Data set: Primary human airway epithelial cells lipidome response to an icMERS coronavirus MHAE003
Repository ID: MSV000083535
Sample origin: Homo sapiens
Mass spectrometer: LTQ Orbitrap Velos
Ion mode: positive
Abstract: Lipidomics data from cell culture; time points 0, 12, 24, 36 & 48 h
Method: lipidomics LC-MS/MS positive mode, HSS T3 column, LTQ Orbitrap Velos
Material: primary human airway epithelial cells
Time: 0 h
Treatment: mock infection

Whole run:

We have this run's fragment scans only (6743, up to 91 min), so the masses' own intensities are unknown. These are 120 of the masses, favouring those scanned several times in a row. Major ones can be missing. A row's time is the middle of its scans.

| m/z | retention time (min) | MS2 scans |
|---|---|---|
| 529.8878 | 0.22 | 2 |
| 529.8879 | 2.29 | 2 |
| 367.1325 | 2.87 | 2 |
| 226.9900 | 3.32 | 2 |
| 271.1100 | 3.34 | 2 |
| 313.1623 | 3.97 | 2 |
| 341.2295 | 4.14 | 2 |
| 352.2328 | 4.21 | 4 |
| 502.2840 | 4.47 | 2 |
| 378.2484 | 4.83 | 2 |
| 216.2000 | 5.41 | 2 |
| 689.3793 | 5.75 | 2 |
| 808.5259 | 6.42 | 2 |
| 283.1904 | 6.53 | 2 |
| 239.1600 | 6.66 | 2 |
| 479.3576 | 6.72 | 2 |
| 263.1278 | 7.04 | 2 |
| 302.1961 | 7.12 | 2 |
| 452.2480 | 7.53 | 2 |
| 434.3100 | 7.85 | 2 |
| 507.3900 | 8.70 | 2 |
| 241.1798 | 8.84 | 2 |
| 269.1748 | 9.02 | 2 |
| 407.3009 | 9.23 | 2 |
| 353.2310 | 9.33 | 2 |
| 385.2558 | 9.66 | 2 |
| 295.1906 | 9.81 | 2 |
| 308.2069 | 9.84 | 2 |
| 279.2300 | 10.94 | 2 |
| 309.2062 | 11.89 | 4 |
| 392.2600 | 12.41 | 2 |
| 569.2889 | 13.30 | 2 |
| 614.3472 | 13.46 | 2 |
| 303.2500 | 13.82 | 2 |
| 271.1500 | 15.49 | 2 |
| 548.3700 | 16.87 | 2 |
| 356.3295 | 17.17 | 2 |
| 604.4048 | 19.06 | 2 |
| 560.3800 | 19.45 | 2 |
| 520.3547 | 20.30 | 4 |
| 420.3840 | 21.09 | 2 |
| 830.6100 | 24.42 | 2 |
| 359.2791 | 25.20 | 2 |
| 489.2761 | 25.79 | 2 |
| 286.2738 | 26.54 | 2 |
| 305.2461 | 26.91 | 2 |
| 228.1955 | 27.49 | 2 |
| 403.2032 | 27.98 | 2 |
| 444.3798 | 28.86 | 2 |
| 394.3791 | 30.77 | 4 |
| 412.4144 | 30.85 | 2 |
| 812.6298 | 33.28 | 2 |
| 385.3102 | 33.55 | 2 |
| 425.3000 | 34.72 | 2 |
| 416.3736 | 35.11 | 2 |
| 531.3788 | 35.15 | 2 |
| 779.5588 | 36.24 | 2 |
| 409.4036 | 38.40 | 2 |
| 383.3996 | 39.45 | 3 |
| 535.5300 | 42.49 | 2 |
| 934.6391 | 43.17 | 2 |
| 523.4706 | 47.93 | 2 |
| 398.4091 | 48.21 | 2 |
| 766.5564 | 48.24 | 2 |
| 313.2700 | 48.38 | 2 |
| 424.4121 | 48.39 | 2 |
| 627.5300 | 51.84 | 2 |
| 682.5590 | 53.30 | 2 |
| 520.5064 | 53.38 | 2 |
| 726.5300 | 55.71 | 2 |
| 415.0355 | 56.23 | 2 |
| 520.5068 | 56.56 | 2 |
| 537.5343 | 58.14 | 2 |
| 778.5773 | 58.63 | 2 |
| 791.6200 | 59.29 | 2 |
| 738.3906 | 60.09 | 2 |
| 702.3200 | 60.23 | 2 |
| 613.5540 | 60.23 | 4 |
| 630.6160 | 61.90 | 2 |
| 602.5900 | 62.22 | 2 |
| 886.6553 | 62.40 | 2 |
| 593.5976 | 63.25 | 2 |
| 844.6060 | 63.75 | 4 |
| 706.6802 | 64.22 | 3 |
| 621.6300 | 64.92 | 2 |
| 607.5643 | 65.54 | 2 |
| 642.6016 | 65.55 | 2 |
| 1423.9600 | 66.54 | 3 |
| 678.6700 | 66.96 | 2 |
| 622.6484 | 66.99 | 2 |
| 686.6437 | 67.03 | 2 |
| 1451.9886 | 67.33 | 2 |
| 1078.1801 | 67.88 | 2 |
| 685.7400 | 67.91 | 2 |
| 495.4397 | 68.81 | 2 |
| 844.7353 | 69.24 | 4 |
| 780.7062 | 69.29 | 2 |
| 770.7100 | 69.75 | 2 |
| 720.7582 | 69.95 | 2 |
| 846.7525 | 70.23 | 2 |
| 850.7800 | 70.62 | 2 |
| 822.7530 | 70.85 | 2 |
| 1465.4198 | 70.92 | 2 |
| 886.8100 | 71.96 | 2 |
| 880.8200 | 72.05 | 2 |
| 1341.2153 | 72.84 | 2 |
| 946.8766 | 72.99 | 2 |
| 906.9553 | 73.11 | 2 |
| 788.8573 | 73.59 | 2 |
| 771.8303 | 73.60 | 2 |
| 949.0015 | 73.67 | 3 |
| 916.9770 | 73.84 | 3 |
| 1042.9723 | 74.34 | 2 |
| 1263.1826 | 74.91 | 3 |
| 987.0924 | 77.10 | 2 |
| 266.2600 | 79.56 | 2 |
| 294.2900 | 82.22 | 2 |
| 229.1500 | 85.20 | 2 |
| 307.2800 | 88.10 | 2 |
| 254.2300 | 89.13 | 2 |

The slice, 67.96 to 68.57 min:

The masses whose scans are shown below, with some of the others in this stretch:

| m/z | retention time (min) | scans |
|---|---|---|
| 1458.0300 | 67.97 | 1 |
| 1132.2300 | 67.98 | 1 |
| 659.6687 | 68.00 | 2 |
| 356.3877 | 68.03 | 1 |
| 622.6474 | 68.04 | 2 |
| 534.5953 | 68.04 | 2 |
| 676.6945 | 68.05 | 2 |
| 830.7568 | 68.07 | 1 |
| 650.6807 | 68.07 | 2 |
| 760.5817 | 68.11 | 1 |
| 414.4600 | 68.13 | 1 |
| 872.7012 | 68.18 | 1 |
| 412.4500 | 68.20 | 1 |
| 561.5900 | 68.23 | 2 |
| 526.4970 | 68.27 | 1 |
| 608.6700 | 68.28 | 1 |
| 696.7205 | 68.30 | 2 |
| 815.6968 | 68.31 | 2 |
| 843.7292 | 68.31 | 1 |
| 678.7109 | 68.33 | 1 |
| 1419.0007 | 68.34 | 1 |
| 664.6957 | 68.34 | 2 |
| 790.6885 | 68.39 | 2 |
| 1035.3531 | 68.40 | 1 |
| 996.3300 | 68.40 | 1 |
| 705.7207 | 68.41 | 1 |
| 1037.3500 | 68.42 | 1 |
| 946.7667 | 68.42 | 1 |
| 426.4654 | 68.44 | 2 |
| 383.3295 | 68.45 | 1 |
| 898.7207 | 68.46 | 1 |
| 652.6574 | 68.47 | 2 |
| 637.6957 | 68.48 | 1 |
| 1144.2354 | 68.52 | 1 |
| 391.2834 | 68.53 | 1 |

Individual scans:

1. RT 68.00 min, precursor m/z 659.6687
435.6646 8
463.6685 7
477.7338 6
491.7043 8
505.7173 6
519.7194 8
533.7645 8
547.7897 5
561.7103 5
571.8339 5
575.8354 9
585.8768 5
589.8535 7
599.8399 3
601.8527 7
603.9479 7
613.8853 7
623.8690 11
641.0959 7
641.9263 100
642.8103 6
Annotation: Reads as inorganic or metal-containing ion. Estimated probability 0.65.

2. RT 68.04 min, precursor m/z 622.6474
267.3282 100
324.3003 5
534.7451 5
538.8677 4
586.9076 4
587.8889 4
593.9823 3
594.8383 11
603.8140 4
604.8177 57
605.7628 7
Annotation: Tentative composition C41H84NO2+. This scan alone may not settle the call.

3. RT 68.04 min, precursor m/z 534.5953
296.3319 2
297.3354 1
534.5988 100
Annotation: Tentative composition C37H76N+. Estimated probability 0.89.
Peaks:
534.5988 C37H76N+ precursor
296.3319 C20H42N+

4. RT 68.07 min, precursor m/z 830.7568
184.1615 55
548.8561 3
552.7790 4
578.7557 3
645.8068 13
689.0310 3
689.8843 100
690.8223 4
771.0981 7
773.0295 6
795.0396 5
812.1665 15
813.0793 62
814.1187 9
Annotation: Tentative composition C53H100NO5+. This scan alone may not settle the call. Much of the strong signal is not assigned to this ion.

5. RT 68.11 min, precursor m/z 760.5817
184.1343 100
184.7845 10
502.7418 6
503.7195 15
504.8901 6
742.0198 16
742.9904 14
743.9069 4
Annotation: A weak lead: PC 34:1, C42H82NO8P, [M+H]+. Estimated probability 0.58.
Peaks:
184.1343 C10H18NO2+

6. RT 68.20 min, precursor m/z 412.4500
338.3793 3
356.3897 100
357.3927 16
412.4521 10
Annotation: Composition C27H58NO+; not identified further. Estimated probability 0.99. Class: Organonitrogen compounds.
Peaks:
412.4521 C27H58NO+ precursor
356.3897 C23H50NO+ (loss of C4H8)

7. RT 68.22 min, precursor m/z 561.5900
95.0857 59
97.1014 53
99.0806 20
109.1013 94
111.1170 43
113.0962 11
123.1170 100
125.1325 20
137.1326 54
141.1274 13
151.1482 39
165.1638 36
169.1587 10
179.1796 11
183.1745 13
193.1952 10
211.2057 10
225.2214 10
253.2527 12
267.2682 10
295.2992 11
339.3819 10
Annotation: Fragments with one fitting formula: 165.1638 C12H21+, 151.1482 C11H19+, 137.1326 C10H17+, 125.1325 C9H17+, 123.1170 C9H15+, 111.1170 C8H15+, 109.1013 C8H13+, 97.1014 C7H13+, 95.0857 C7H11+.

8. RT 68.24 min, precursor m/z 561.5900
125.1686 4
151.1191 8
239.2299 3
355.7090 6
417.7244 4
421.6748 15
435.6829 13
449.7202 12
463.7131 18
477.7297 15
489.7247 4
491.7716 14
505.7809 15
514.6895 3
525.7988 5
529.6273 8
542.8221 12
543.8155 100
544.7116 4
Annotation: Reads as inorganic or metal-containing ion. Estimated probability 0.65.

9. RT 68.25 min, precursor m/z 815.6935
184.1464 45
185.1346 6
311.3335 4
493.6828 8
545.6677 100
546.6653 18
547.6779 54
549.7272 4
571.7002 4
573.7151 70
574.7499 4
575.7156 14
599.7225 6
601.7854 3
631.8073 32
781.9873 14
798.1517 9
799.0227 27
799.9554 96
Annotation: Tentative composition C47H96N2O6P+. This scan alone may not settle the call.

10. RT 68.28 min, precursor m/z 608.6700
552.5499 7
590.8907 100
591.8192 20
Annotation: Tentative composition C41H86NO+. This scan alone may not settle the call.

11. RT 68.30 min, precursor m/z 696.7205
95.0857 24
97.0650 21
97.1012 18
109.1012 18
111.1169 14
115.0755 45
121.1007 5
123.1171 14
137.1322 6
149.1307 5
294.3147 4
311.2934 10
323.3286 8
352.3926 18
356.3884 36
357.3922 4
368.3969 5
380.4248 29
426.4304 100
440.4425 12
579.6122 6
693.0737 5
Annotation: Ranked ion formulas (unconfirmed): C45H94NO3+, score 0.53. Assuming C45H94NO3+: fragment formulas: 426.4304 C27H56NO2+, 380.4248 C26H54N+, 356.3884 C23H50NO+, 352.3926 C24H50N+, 311.2934 C20H39O2+, 294.3147 C20H40N+, 137.1322 C10H17+, 123.1171 C9H15+, 121.1007 C9H13+, 115.0755 C6H11O2+, 111.1169 C8H15+, 109.1012 C8H13+, 97.1012 C7H13+, 97.0650 C6H9O+, 95.0857 C7H11+.

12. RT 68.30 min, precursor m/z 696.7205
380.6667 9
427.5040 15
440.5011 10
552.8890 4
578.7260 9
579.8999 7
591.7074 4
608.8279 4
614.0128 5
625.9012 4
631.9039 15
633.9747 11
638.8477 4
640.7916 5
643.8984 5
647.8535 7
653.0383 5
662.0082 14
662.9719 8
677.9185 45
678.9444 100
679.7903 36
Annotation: Reads as inorganic or metal-containing ion. Estimated probability 0.65.

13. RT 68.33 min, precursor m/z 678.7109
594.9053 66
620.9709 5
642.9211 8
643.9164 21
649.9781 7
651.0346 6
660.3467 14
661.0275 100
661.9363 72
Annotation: Reads as inorganic or metal-containing ion. Estimated probability 0.65.

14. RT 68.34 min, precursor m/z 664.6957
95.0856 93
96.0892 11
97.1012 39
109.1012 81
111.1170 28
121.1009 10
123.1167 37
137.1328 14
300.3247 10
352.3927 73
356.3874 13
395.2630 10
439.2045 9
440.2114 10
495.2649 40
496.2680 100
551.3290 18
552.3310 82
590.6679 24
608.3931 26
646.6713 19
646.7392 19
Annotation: Tentative composition C44H90NO2+. This scan alone may not settle the call. Estimated probability 0.72.
Peaks:
356.3874 C23H50NO+
352.3927 C24H50N+
300.3247 C19H42NO+
137.1328 C10H17+
123.1167 C9H15+
121.1009 C9H13+
111.1170 C8H15+
109.1012 C8H13+
97.1012 C7H13+
95.0856 C7H11+

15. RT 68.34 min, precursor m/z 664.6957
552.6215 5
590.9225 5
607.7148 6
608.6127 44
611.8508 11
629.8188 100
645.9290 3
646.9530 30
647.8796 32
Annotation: Tentative composition C44H90NO2+. This scan alone may not settle the call. Much of the strong signal is not assigned to this ion.

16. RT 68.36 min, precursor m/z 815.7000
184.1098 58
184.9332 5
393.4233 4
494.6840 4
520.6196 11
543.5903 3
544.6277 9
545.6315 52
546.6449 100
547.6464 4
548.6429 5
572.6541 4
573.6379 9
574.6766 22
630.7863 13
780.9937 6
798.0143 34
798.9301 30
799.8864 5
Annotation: Tentative composition C47H96N2O6P+.

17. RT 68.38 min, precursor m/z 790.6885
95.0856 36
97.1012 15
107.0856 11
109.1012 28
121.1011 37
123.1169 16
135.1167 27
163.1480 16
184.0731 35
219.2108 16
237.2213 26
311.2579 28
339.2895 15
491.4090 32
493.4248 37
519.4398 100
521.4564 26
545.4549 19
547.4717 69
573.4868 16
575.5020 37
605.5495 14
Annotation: Level 3: TG 46:3 | C49H88O6 | [M+NH4]+.
Peaks:
605.5495 C39H73O4+ (loss of C10H19NO2)
575.5020 C37H67O4+
573.4868 C37H65O4+
547.4717 C35H63O4+
545.4549 C35H61O4+
521.4564 C33H61O4+
519.4398 C33H59O4+
493.4248 C31H57O4+
491.4090 C31H55O4+
339.2895 C21H39O3+
311.2579 C19H35O3+
237.2213 C16H29O+
219.2108 C16H27+
163.1480 C12H19+
135.1167 C10H15+
123.1169 C9H15+
121.1011 C9H13+
109.1012 C8H13+
107.0856 C8H11+
97.1012 C7H13+
95.0856 C7H11+

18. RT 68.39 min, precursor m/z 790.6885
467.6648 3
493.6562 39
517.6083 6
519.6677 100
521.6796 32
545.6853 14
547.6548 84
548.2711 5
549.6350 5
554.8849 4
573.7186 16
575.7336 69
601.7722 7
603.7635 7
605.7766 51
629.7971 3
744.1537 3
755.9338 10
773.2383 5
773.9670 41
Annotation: Composition C49H92NO6+; not identified further. This scan alone may not settle the call.

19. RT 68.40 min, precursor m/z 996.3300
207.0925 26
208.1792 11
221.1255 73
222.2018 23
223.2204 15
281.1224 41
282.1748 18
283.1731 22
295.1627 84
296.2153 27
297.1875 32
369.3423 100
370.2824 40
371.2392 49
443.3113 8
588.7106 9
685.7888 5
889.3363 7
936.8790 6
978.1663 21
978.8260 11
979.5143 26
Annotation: Reads as siloxane background ion. This scan alone may not settle the call. Estimated probability 0.93.

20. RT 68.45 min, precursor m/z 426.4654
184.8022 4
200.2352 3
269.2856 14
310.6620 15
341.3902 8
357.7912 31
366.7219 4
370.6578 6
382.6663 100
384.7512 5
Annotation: Composition C28H60NO+; not identified further. This scan alone may not settle the call. Much of the strong signal is not assigned to this ion.

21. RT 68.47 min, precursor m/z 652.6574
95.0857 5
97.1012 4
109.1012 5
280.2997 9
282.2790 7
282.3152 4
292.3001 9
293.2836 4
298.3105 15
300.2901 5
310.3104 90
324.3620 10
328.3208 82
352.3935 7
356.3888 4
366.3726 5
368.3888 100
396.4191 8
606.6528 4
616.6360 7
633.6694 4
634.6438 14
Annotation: Probably Cer 42:0;O2, C42H85NO3, as [M+H]+. Estimated probability 0.83.
Peaks:
616.6360 C42H82NO+ (loss of 2 H2O)
396.4191 C26H54NO+
368.3888 C24H50NO+
366.3726 C24H48NO+
352.3935 C24H50N+
328.3208 C20H42NO2+
324.3620 C22H46N+
310.3104 C20H40NO+
300.2901 C18H38NO2+
298.3105 C19H40NO+
292.3001 C20H38N+
282.3152 C19H40N+
282.2790 C18H36NO+
280.2997 C19H38N+
109.1012 C8H13+
95.0857 C7H11+

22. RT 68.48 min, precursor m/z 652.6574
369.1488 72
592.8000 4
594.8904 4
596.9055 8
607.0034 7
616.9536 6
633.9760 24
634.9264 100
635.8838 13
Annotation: Reads as inorganic or metal-containing ion. Estimated probability 0.65.

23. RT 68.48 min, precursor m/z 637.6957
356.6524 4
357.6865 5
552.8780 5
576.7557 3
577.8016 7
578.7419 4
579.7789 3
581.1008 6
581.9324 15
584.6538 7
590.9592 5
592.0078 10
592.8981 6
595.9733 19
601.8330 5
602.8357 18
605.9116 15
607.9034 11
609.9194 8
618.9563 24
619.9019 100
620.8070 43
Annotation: Reads as inorganic or metal-containing ion. Estimated probability 0.65.

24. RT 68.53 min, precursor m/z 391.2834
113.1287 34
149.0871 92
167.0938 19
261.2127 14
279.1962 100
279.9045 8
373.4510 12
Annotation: Tentative composition C24H39O4+. Much of the strong signal is not assigned to this ion.

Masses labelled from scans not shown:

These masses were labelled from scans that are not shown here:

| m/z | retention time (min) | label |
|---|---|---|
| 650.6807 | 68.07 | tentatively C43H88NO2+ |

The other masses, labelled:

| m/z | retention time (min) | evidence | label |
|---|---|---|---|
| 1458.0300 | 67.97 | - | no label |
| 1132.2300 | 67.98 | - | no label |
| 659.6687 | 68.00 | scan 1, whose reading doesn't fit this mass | no label |
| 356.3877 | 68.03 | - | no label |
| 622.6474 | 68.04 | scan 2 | tentatively C41H84NO2+ |
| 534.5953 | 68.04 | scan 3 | tentatively C37H76N+ |
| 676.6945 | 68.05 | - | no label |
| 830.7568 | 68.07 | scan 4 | tentatively C53H100NO5+ (the spectrum may be mixed) |
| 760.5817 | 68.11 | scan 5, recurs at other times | tentatively PC 34:1, C42H82NO8P [M+H]+ (perhaps background, or a peak's tail) |
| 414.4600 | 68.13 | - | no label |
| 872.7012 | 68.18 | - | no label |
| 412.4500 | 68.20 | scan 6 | C27H58NO+ |
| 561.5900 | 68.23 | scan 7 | no label |
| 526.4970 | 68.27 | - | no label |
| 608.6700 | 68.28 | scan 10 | tentatively C41H86NO+ |
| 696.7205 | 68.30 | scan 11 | no label |
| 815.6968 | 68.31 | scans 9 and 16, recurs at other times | tentatively C47H96N2O6P+ (perhaps background, or a peak's tail) |
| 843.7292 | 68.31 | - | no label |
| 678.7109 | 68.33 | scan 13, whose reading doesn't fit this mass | no label |
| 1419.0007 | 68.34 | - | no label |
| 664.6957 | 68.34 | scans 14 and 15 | tentatively C44H90NO2+ |
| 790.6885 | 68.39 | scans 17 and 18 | TG 46:3, C49H88O6 [M+NH4]+ |
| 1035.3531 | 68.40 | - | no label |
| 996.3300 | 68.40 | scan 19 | probably a siloxane background ion |
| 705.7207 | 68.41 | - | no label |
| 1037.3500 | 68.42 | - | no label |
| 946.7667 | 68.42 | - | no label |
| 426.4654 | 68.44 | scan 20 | probably C28H60NO+ (the spectrum may be mixed) |
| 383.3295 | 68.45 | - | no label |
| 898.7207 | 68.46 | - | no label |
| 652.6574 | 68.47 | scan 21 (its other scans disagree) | likely Cer 42:0;O2, C42H85NO3 [M+H]+ |
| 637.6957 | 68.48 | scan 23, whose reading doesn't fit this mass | no label |
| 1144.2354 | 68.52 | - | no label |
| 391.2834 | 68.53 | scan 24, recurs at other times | tentatively C24H39O4+ (the spectrum may be mixed) (perhaps background, or a peak's tail) |